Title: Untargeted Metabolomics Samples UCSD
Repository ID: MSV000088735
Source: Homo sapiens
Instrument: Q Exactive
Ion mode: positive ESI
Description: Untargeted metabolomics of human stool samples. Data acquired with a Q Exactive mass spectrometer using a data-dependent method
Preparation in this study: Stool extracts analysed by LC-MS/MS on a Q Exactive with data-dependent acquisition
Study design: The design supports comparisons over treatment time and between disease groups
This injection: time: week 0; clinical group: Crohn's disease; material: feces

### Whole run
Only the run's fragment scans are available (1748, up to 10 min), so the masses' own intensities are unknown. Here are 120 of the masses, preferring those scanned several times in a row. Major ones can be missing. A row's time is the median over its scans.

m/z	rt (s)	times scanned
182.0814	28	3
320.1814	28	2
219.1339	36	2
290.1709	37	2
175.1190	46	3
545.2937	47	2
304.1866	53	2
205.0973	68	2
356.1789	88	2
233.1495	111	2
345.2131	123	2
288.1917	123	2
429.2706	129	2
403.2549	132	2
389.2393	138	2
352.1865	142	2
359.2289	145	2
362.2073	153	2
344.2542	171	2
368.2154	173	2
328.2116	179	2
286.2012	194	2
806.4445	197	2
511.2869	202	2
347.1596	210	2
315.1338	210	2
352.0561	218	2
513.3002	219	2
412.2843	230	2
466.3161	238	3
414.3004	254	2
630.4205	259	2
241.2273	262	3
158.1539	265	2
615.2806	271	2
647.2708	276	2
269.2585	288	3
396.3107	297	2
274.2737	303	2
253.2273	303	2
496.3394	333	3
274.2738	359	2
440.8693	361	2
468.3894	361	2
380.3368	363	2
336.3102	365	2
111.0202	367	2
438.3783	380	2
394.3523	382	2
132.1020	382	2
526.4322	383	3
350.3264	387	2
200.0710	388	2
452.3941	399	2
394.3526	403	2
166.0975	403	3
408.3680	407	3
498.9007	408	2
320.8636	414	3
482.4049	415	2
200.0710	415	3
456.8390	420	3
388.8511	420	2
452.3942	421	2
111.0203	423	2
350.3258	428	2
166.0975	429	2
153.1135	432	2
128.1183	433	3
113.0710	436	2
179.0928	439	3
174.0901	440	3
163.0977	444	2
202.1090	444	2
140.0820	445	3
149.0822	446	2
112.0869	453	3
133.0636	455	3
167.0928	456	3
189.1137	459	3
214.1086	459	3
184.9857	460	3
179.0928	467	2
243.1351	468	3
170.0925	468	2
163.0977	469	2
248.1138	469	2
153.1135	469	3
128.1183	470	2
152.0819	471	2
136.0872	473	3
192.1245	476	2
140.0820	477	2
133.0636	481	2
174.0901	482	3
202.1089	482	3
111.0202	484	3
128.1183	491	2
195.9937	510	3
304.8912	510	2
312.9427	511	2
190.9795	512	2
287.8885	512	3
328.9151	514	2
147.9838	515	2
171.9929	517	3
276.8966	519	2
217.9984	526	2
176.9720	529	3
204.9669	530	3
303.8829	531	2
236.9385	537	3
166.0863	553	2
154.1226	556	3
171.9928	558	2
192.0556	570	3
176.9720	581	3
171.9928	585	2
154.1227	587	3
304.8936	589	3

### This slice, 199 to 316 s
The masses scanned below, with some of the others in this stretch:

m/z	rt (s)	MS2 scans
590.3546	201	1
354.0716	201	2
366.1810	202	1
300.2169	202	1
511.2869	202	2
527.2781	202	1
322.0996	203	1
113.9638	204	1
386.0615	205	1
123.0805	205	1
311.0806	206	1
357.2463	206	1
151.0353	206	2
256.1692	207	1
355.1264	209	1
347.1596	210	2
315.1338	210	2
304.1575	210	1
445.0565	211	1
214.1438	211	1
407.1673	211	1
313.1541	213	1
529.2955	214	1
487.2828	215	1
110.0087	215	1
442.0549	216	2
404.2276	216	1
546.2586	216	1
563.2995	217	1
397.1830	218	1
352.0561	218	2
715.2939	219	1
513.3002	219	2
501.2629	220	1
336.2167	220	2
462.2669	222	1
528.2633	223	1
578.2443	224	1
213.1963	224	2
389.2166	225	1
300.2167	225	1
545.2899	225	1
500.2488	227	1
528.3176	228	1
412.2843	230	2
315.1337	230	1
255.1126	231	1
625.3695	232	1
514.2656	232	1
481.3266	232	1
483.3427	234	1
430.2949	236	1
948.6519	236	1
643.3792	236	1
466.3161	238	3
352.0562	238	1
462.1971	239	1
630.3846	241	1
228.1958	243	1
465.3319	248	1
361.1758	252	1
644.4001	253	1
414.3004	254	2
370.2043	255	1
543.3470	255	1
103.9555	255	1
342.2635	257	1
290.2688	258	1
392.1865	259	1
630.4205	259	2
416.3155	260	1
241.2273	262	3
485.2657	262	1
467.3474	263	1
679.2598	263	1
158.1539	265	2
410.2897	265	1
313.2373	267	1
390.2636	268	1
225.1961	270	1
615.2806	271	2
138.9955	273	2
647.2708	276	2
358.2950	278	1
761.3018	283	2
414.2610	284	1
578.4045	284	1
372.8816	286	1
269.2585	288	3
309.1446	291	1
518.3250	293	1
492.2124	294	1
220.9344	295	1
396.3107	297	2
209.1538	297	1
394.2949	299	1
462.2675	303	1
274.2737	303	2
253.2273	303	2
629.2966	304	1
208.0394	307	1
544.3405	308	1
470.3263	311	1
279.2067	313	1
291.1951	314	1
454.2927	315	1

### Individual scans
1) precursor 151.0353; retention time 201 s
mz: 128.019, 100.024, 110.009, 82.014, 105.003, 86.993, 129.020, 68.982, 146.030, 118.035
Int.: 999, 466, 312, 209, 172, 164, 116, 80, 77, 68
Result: Likely magnesium adduct ion: MgC5H7N2O2+. Estimated probability 0.79.

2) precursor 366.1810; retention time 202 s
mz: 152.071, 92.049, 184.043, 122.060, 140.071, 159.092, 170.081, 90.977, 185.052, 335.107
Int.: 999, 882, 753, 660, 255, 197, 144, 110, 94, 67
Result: Small ions: 170.081 C8H12NO3+, 159.092 C10H11N2+, 152.071 C8H10NO2+, 140.071 C7H10NO2+, 122.060 C7H8NO+, 92.049 C6H6N+. Possible markers: 159.092 (tryptophan immonium). No formula scored well. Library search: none.

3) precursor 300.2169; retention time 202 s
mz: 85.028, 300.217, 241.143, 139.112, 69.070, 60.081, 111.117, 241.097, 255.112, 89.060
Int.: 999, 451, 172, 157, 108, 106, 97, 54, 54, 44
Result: acylcarnitine; CAR 9:1; C16H29NO4; [M+H]+.
Peaks:
- 60.081: C3H10N+
- 69.070: C5H9+
- 85.028: C4H5O2+
- 111.117: C8H15+
- 139.112: C9H15O+
- 241.143: C13H21O4+ (C3H9N lost)
- 300.217: C16H30NO4+ precursor

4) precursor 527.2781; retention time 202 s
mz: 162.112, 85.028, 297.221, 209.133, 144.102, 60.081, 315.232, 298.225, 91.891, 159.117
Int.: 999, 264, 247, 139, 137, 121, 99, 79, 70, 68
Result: Tentative formulas, best first: C26H43N2O7S+ 0.63. If C26H43N2O7S+: peaks explained: 315.232 C21H31O2+, 297.221 C21H29O+, 162.112 C7H16NO3+, 159.117 C12H15+, 144.102 C7H14NO2+, 85.028 C4H5O2+, 60.081 C3H10N+. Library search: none.

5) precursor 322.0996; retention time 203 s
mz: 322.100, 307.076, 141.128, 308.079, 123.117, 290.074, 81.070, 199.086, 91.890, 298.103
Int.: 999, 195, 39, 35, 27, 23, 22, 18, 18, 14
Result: Mass differences fit CH4O to 290.074. Small ions: 81.070 C6H9+. Tentative formulas, best first: C19H17NO2P+ 0.13. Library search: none.

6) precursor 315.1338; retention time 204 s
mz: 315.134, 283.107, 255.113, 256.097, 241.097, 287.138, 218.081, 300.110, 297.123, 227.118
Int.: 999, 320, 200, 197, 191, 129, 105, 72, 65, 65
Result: C17H19N2O4+; most likely C17H18N2O4 as [M+H]+. No structure assigned. Estimated probability 0.86.
Peaks:
- 218.081: C12H12NO3+ (C5H7NO lost)
- 227.118: C14H15N2O+ (C3H4O3 lost)
- 241.097: C14H13N2O2+ (C3H6O2 lost)
- 255.113: C15H15N2O2+ (C2H4O2 lost)
- 256.097: C15H14NO3+ (C2H5NO lost)
- 283.107: C16H15N2O3+ (CH4O lost)
- 287.138: C16H19N2O3+ (CO lost)
- 297.123: C17H17N2O3+ (H2O lost)
- 300.110: C16H16N2O4+•
- 315.134: C17H19N2O4+ precursor
Possible structures for C17H18N2O4 [M+H]+ (probability):
- DMCM, CCc1c(C(=O)OC)ncc2[nH]c3cc(OC)c(OC)cc3c12 0.28
- C=CC1=C(C)C(=O)NC1=Cc1[nH]c(C=O)c(CCC(=O)O)c1C 0.06
- C=CC1=C(C)C(=Cc2[nH]c(C=O)c(CCC(=O)O)c2C)NC1=O 0.05
- none of these 0.61

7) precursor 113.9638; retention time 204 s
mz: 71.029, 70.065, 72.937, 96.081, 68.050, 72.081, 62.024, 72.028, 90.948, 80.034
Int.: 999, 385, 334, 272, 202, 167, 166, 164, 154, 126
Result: No formula scored well. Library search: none.

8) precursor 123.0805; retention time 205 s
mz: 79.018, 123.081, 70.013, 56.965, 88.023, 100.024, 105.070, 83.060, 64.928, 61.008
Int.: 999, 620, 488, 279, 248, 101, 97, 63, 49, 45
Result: C8H11O+; most likely C8H10O as [M+H]+. No structure assigned.

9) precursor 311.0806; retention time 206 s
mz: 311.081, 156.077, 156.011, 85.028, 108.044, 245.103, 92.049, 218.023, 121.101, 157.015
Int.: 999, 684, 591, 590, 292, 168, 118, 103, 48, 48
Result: Formula C12H14N4O4S, ion [M+H]+. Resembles Sulfadimethoxine (COc1cc(NS(=O)(=O)c2ccc(N)cc2)nc(OC)n1) but not peak for peak; possibly an isomer. Alternative with the same formula: Sulfadoxine (COc1ncnc(NS(=O)(=O)c2ccc(N)cc2)c1OC).
Peaks:
- 92.049: C6H6N+
- 108.044: C6H6NO+
- 156.011: C6H6NO2S+
- 156.077: C6H10N3O2+
- 218.023: C6H8N3O4S+ (C6H7N lost)
- 245.103: C12H13N4O2+ (H2O2S lost)
- 311.081: C12H15N4O4S+ precursor

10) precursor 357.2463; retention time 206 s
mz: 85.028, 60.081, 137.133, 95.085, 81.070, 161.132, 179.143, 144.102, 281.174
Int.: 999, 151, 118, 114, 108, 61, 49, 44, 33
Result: A weak lead: CAR 12:2;O, C19H33NO5, [M+H]+. The selected precursor is its M+1 isotope peak. Estimated probability 0.71.

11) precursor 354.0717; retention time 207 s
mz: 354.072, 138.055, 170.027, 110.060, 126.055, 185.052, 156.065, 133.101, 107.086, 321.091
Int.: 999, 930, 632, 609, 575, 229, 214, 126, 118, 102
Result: [M+H]+ of C15H13F2N3O3S. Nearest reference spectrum 4'-O-Demethyl pantoprazole sulfide, COc1c(CSc2nc3ccc(OC(F)F)cc3[nH]2)[nH]ccc1=O; the fit is partial, so an isomer is as likely.
Peaks:
- 110.060: C6H8NO+
- 126.055: C6H8NO2+
- 138.055: C7H8NO2+
- 170.027: C7H8NO2S+
- 185.052: C8H7F2N2O+
- 321.091: C15H13F2N3O3+•
- 354.072: C15H14F2N3O3S+ precursor

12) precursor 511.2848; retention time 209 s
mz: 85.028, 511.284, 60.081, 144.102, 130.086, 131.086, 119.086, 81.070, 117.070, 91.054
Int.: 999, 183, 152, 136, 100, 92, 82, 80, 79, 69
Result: Small ions: 144.102 C7H14NO2+, 131.086 C10H11+, 130.086 C6H12NO2+, 119.086 C9H11+, 117.070 C9H9+, 91.054 C7H7+, 85.028 C4H5O2+, 81.070 C6H9+, 60.081 C3H10N+. Possible markers: 85.028 (the acylcarnitine marker). Tentative formulas, best first: C22H43N2O11+ 0.09. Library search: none.

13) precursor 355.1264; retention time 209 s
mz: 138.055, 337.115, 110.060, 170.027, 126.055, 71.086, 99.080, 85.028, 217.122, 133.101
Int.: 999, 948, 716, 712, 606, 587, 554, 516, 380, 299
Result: C17H20N2NaO5+; most likely C17H20N2O5 as [M+Na]+. No structure assigned. Another ion of the same compound would help confirm this. Estimated probability 0.76.
Peaks:
- 71.086: C5H11+
- 85.028: C4H5O2+
- 99.080: C6H11O+
- 110.060: C6H8NO+
- 126.055: C6H8NO2+
- 133.101: C10H13+
- 138.055: C7H8NO2+
- 217.122: C14H17O2+
- 337.115: C17H18N2NaO4+ (H2O lost)

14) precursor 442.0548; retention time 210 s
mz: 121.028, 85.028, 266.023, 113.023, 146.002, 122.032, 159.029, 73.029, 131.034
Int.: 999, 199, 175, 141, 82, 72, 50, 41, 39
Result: Likely Tizoxanide glucuronide, O=C(Nc1ncc([N+](=O)[O-])s1)c1ccccc1OC1OC(C(=O)O)C(O)C(O)C1O or a close isomer (C16H15N3O10S, [M+H]+). Estimated probability 0.71.
Peaks:
- 73.029: C3H5O2+
- 85.028: C4H5O2+
- 113.023: C5H5O3+
- 121.028: C7H5O2+
- 146.002: C3H4N3O2S+
- 159.029: C6H7O5+
- 266.023: C10H8N3O4S+

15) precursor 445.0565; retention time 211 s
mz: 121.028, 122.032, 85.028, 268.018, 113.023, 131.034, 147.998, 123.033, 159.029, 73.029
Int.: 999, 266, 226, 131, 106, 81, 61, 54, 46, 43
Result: Small ions: 131.034 C5H7O4+, 113.023 C5H5O3+, 85.028 C4H5O2+. No formula scored well. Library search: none.

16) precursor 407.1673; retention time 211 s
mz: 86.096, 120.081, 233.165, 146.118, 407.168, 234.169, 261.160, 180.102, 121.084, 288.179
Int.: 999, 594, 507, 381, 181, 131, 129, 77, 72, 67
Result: Small ions: 146.118 C7H16NO2+, 120.081 C8H10N+, 86.096 C5H12N+. Possible markers: 120.081 (phenylalanine immonium), 86.096 (leucine or isoleucine immonium). No formula scored well. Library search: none.

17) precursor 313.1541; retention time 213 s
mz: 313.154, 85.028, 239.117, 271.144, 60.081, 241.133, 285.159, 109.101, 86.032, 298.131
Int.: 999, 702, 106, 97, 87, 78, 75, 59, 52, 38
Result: Mass differences fit CO to 285.159, C2H2O to 271.144. Tentative formulas, best first: C18H21N2O3+ 0.57. The first would be C18H20N2O3 as [M+H]+. If C18H21N2O3+: assigned ions: 285.159 C17H21N2O2+, 271.144 C16H19N2O2+, 241.133 C15H17N2O+, 239.117 C15H15N2O+, 109.101 C8H13+, 85.028 C4H5O2+, 60.081 C3H10N+. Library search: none.

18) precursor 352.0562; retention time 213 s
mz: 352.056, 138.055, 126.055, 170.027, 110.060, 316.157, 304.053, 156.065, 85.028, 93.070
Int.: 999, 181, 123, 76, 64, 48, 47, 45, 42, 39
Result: The ion is best explained as C15H12F2N3O3S+.
Peaks:
- 85.028: C4H5O2+
- 93.070: C7H9+
- 110.060: C6H8NO+
- 126.055: C6H8NO2+
- 138.055: C7H8NO2+
- 170.027: C7H8NO2S+
- 304.053: C14H8F2N3O3+ (CH4S lost)
- 352.056: C15H12F2N3O3S+ precursor

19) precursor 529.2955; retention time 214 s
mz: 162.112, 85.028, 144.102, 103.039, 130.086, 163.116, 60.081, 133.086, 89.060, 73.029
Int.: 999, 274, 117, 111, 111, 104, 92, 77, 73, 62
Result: Small ions: 162.112 C7H16NO3+, 144.102 C7H14NO2+, 133.086 C6H13O3+, 130.086 C6H12NO2+, 103.039 C4H7O3+, 89.060 C4H9O2+, 85.028 C4H5O2+, 73.029 C3H5O2+, 60.081 C3H10N+. Possible markers: 85.028 (the acylcarnitine marker). No formula scored well. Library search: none.

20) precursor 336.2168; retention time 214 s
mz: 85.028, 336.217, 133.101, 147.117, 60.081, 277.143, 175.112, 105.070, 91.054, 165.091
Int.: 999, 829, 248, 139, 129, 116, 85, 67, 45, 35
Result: A weak lead: CAR 12:4, C19H29NO4, [M+H]+. Estimated probability 0.64.
Peaks:
- 60.081: C3H10N+
- 85.028: C4H5O2+
- 91.054: C7H7+
- 105.070: C8H9+
- 133.101: C10H13+
- 147.117: C11H15+
- 175.112: C12H15O+
- 277.143: C16H21O4+ (C3H9N lost)
- 336.217: C19H30NO4+ precursor

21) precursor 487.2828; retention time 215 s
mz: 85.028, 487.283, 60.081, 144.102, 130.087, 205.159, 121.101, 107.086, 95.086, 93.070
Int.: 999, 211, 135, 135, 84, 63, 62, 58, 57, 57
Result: Small ions: 144.102 C7H14NO2+, 130.087 C6H12NO2+, 121.101 C9H13+, 107.086 C8H11+, 95.086 C7H11+, 93.070 C7H9+, 85.028 C4H5O2+, 60.081 C3H10N+. Possible markers: 85.028 (the acylcarnitine marker). Tentative formulas, best first: C24H43N2O6S+ 0.13. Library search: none.

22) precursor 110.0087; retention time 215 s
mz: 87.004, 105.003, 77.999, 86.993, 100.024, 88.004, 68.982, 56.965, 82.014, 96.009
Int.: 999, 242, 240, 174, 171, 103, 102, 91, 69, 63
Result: Likely magnesium adduct ion: MgC3H4NO2+. Estimated probability 0.94.

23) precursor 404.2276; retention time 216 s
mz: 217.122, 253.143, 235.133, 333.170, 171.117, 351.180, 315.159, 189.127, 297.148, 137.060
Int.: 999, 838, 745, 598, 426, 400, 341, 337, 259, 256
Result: C19H34NO8+; most likely C19H30O8 as [M+NH4]+. No structure assigned. Estimated probability 0.97.
Peaks:
- 137.060: C8H9O2+
- 171.117: C13H15+
- 189.127: C13H17O+
- 217.122: C14H17O2+
- 253.143: C14H21O4+
- 315.159: C19H23O4+
- 333.170: C19H25O5+
- 351.180: C19H27O6+ (2 H2O + NH3 lost)

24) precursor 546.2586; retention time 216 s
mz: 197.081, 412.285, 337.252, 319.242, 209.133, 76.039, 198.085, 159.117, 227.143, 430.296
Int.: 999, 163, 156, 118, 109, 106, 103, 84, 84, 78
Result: Small ions: 159.117 C12H15+, 76.039 C2H6NO2+. Tentative formulas, best first: C27H42NNaO7P+ 0.16. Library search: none.

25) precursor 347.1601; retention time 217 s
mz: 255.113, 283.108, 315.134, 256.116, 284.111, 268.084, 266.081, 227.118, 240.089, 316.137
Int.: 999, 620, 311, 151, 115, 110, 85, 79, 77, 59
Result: C18H23N2O5+; most likely C18H22N2O5 as [M+H]+. No structure assigned. Estimated probability 0.87.
Peaks:
- 227.118: C14H15N2O+
- 255.113: C15H15N2O2+ (C3H8O3 lost)
- 266.081: C16H12NO3+
- 268.084: C15H12N2O3+•
- 283.108: C16H15N2O3+
- 315.134: C17H19N2O4+ (CH4O lost)

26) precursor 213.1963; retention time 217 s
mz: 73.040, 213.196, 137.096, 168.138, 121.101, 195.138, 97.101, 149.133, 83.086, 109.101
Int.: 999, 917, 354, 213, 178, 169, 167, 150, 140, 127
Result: C12H25N2O+; most likely C12H24N2O as [M+H]+. No structure assigned. Estimated probability 0.84.
Peaks:
- 73.040: C2H5N2O+
- 83.086: C6H11+
- 97.101: C7H13+
- 109.101: C8H13+
- 121.101: C9H13+
- 149.133: C11H17+
- 168.138: C10H18NO+ (C2H7N lost)
- 213.196: C12H25N2O+ precursor

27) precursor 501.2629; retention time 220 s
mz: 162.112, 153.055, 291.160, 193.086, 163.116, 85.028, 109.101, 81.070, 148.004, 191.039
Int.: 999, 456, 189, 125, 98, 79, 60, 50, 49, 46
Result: Best ion formula, uncertain: C27H42NaO5S+. Another ion of the same compound would help confirm this. Much of the strong signal is not assigned to this ion.

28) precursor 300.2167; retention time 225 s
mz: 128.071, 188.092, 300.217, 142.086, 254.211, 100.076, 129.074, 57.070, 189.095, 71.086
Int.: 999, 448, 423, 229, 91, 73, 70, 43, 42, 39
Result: C16H30NO4+; most likely C16H29NO4 as [M+H]+. No structure assigned. Estimated probability 0.99.
Peaks:
- 57.070: C4H9+
- 100.076: C5H10NO+
- 128.071: C6H10NO2+
- 142.086: C7H12NO2+
- 188.092: C8H14NO4+
- 254.211: C15H28NO2+ (CH2O2 lost)
- 300.217: C16H30NO4+ precursor
Possible structures for C16H29NO4 [M+H]+ (probability):
- 4-(2-ethylhexoxy)-4-oxo-2-pyrrolidin-1-ylbutanoic acid, CCCCC(CC)COC(=O)CC(C(=O)O)N1CCCC1 0.22
- CCCCC(CC)COC(=O)CCN1CCCC1C(=O)O (in silico) 0.08
- none of these 0.70

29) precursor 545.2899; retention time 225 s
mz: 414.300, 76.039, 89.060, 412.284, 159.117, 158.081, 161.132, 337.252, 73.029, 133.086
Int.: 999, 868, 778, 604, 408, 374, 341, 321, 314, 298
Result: Small ions: 161.132 C12H17+, 159.117 C12H15+, 158.081 C7H12NO3+, 133.086 C6H13O3+, 89.060 C4H9O2+, 76.039 C2H6NO2+, 73.029 C3H5O2+. Possible markers: 133.086 (polyethylene glycol unit), 89.060 (polyethylene glycol unit). No formula scored well. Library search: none.

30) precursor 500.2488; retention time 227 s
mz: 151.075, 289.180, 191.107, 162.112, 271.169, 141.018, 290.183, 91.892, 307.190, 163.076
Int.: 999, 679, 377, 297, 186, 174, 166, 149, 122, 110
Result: The ion is C24H38NO10+. Estimated probability 0.99.
Peaks:
- 141.018: C6H5O4+
- 151.075: C9H11O2+
- 162.112: C7H16NO3+
- 163.076: C10H11O2+
- 191.107: C12H15O2+
- 271.169: C18H23O2+
- 289.180: C18H25O3+
- 307.190: C18H27O4+

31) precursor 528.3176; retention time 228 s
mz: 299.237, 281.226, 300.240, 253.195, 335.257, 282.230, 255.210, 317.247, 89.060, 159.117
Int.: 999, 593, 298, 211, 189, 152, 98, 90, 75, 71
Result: C27H46NO9+; most likely C27H42O9 as [M+NH4]+. No structure assigned. Estimated probability 0.94.
Peaks:
- 89.060: C4H9O2+
- 159.117: C12H15+
- 253.195: C19H25+
- 255.210: C19H27+
- 281.226: C21H29+
- 299.237: C21H31O+
- 317.247: C21H33O2+
- 335.257: C21H35O3+

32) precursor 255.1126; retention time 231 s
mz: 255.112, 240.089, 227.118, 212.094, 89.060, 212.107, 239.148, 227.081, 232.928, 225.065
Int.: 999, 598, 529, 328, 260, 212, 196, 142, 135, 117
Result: C15H15N2O2+; most likely C15H14N2O2 as [M+H]+. No structure assigned. Estimated probability 0.91.
Peaks:
- 212.094: C13H12N2O+•
- 212.107: C14H14NO+ (HNCO lost)
- 225.065: C13H9N2O2+ (C2H6 lost)
- 227.081: C13H11N2O2+ (C2H4 lost)
- 227.118: C14H15N2O+ (CO lost)
- 240.089: C14H12N2O2+•
- 255.112: C15H15N2O2+ precursor

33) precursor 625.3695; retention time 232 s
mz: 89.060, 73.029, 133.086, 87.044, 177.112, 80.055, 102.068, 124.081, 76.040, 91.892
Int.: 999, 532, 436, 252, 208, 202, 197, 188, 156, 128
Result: Best ion formula, uncertain: C32H53N2O10+. Another ion of the same compound would help confirm this. Estimated probability 0.89.
Peaks:
- 73.029: C3H5O2+
- 76.040: C2H6NO2+
- 87.044: C4H7O2+
- 89.060: C4H9O2+
- 133.086: C6H13O3+
- 177.112: C8H17O4+

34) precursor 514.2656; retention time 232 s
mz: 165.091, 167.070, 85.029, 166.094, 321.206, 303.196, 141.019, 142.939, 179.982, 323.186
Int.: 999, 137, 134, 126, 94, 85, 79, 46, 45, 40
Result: C25H40NO10+; most likely C25H36O10 as [M+NH4]+. No structure assigned. Estimated probability 0.94.
Peaks:
- 85.029: C4H5O2+
- 141.019: C6H5O4+
- 165.091: C10H13O2+
- 167.070: C9H11O3+
- 303.196: C19H27O3+
- 321.206: C19H29O4+
Possible structures for C25H36O10 [M+NH4]+ (probability):
- alpha-CMBHC glucuronide, Cc1c(C)c2c(c(C)c1OC1OC(C(=O)O)C(O)C(O)C1O)CCC(C)(CCCC(C)C(=O)O)O2 0.16
- none of these 0.84

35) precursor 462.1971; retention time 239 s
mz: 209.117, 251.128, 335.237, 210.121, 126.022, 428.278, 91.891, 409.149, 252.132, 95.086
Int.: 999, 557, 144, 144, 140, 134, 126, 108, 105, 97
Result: Best ion formula, uncertain: C20H32NO11+. Estimated probability 0.77.
Peaks:
- 95.086: C7H11+
- 209.117: C12H17O3+
- 251.128: C14H19O4+
- 409.149: C20H25O9+ (2 H2O + NH3 lost)

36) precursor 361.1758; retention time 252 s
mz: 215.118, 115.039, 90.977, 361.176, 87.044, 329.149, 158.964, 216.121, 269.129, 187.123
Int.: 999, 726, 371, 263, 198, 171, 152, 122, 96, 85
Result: Best ion formula, uncertain: C19H25N2O5+. Estimated probability 0.70.
Peaks:
- 87.044: C4H7O2+
- 115.039: C5H7O3+
- 187.123: C12H15N2+
- 215.118: C13H15N2O+
- 269.129: C16H17N2O2+ (C3H8O3 lost)
- 329.149: C18H21N2O4+ (CH4O lost)
- 361.176: C19H25N2O5+ precursor

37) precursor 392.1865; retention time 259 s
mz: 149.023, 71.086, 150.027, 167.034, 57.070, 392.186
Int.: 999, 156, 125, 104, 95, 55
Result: Small ions: 71.086 C5H11+, 57.070 C4H9+. Tentative formulas, best first: C24H26NO4+ 0.14. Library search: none.

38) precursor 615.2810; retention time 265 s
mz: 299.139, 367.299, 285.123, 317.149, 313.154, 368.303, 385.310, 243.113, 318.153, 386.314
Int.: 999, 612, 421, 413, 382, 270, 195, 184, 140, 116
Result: Best ion formula, uncertain: C34H39N4O7+. Estimated probability 0.53.
Peaks:
- 243.113: C14H15N2O2+
- 285.123: C16H17N2O3+
- 299.139: C17H19N2O3+
- 313.154: C18H21N2O3+
- 317.149: C17H21N2O4+

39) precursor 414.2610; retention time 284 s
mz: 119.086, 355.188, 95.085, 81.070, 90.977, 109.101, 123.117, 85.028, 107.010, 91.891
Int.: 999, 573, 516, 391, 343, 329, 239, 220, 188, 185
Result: A weak lead: CAR 16:4, C23H37NO4, [M+Na]+. Another ion of the same compound would help confirm this. Estimated probability 0.52.
Peaks:
- 81.070: C6H9+
- 85.028: C4H5O2+
- 95.085: C7H11+
- 107.010: C4H4NaO2+
- 109.101: C8H13+
- 119.086: C9H11+
- 123.117: C9H15+
- 355.188: C20H28NaO4+ (C3H9N lost)

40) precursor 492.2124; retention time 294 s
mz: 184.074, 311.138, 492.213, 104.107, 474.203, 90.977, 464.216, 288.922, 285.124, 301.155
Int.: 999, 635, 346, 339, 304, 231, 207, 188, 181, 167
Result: Mass differences fit H2O to 474.203. Small ions: 104.107 C5H14NO+. Possible markers: 104.107 (choline). No formula scored well. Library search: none.

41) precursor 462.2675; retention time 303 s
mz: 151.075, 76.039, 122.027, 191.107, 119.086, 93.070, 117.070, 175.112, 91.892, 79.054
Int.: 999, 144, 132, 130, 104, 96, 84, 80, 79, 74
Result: Tentative formulas, best first: C26H40NO4S+ 0.77. The first would be C26H39NO4S as [M+H]+. If C26H40NO4S+: peaks explained: 191.107 C12H15O2+, 175.112 C12H15O+, 151.075 C9H11O2+, 122.027 C3H8NO2S+, 119.086 C9H11+, 117.070 C9H9+, 93.070 C7H9+, 79.054 C6H7+, 76.039 C2H6NO2+. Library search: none.

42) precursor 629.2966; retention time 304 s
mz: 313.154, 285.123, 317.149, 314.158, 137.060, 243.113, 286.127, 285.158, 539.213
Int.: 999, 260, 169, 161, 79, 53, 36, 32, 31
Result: Best ion formula, uncertain: C35H41N4O7+. Estimated probability 0.69.
Peaks:
- 137.060: C8H9O2+
- 243.113: C14H15N2O2+
- 285.123: C16H17N2O3+
- 313.154: C18H21N2O3+
- 317.149: C17H21N2O4+

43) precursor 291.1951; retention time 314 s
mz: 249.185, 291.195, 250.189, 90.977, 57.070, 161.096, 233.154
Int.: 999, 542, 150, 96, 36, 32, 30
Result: The ion is C18H27O3+. A better scan would help confirm this. Estimated probability 0.96.
Peaks:
- 249.185: C16H25O2+ (C2H2O lost)
- 291.195: C18H27O3+ precursor

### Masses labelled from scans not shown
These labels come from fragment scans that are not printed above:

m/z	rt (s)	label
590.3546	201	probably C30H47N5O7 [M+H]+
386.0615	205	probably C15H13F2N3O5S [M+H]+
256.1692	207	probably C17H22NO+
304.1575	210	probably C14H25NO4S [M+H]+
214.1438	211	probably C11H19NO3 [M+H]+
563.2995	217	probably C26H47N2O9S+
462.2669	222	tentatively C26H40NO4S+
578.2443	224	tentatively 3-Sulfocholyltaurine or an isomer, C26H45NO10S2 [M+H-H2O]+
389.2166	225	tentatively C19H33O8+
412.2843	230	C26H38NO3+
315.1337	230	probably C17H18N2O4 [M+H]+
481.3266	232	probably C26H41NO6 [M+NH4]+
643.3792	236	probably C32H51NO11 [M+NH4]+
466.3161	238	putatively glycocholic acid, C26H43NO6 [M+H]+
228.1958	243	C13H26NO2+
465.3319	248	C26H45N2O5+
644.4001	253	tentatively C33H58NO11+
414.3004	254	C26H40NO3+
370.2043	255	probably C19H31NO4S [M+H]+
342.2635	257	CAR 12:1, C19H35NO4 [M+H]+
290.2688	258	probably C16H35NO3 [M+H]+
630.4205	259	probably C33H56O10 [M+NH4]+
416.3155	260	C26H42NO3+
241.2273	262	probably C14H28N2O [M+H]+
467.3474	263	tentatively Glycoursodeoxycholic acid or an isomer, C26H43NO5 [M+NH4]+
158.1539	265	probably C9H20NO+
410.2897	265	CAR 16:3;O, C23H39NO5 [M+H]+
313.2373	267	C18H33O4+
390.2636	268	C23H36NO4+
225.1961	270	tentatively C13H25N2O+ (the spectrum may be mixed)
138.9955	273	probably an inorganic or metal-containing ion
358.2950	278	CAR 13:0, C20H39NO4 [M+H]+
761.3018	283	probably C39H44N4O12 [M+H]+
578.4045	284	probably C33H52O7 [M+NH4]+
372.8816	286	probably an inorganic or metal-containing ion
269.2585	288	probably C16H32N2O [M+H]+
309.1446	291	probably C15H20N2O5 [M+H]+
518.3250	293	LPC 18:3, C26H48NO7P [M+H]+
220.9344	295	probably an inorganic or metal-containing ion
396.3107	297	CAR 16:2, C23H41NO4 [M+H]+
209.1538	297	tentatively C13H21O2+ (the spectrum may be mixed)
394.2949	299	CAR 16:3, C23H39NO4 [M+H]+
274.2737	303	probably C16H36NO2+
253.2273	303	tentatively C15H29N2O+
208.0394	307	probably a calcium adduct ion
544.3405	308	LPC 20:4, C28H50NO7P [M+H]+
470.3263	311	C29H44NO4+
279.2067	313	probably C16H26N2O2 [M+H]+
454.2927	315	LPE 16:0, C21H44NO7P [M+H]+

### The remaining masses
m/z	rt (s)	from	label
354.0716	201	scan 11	tentatively 4'-O-Demethyl pantoprazole sulfide or an isomer, C15H13F2N3O3S [M+H]+
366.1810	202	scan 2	unlabelled
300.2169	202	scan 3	CAR 9:1, C16H29NO4 [M+H]+
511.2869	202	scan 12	unlabelled
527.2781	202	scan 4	unlabelled
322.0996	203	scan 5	unlabelled
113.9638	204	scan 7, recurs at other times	unlabelled (perhaps background, or a peak's tail)
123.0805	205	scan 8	probably C8H10O [M+H]+
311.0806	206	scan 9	tentatively Sulfadimethoxine or an isomer, C12H14N4O4S [M+H]+, often an added standard
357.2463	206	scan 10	perhaps an isotope peak of C19H34NO5+
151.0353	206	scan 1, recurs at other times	probably a magnesium adduct ion (perhaps background, or a peak's tail)
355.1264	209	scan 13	probably C17H20N2O5 [M+Na]+
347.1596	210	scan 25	probably C18H22N2O5 [M+H]+
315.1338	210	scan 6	probably C17H18N2O4 [M+H]+
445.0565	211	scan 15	unlabelled
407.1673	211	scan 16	unlabelled
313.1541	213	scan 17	unlabelled
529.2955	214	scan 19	unlabelled
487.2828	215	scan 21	unlabelled
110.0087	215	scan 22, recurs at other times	probably a magnesium adduct ion (perhaps background, or a peak's tail)
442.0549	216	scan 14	likely Tizoxanide glucuronide or an isomer, C16H15N3O10S [M+H]+
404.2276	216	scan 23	probably C19H30O8 [M+NH4]+
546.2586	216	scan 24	unlabelled
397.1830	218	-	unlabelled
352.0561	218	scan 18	C15H12F2N3O3S+
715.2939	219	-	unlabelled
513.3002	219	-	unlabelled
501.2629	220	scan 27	tentatively C27H42NaO5S+ (the spectrum may be mixed)
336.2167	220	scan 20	tentatively CAR 12:4, C19H29NO4 [M+H]+
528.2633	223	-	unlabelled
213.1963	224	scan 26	probably C12H24N2O [M+H]+
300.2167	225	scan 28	probably C16H29NO4 [M+H]+
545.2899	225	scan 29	unlabelled
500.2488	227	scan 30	C24H38NO10+
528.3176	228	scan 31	probably C27H42O9 [M+NH4]+
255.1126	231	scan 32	probably C15H14N2O2 [M+H]+
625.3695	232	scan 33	tentatively C32H53N2O10+
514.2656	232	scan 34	probably C25H36O10 [M+NH4]+
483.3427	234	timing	probably [M+NH4]+ of the molecule that gives 466.3161 (putatively glycocholic acid)
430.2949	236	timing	probably [M+H-2H2O]+ of the molecule that gives 466.3161 (putatively glycocholic acid)
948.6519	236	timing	probably [2M+NH4]+ of the molecule that gives 466.3161 (putatively glycocholic acid)
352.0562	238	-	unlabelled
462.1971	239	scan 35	tentatively C20H32NO11+
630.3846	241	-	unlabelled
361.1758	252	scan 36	tentatively C19H25N2O5+
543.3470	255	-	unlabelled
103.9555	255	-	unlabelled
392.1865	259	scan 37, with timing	probably [M+Na]+ of the molecule that gives 370.2043 (C19H31NO4S)
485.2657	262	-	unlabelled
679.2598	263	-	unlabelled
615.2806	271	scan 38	tentatively C34H39N4O7+
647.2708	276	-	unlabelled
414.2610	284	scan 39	tentatively CAR 16:4, C23H37NO4 [M+Na]+
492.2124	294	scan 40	unlabelled
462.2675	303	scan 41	unlabelled
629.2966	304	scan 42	tentatively C35H41N4O7+
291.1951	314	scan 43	probably C18H27O3+

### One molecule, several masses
- At 238 s, 4 masses probably come from one molecule, putatively glycocholic acid (C26H43NO6): 466.3161 [M+H]+, 483.3427 [M+NH4]+, 430.2949 [M+H-2H2O]+ and 948.6519 [2M+NH4]+.
- At 255 s, 2 masses probably come from one molecule, C19H31NO4S: 370.2043 [M+H]+ and 392.1865 [M+Na]+.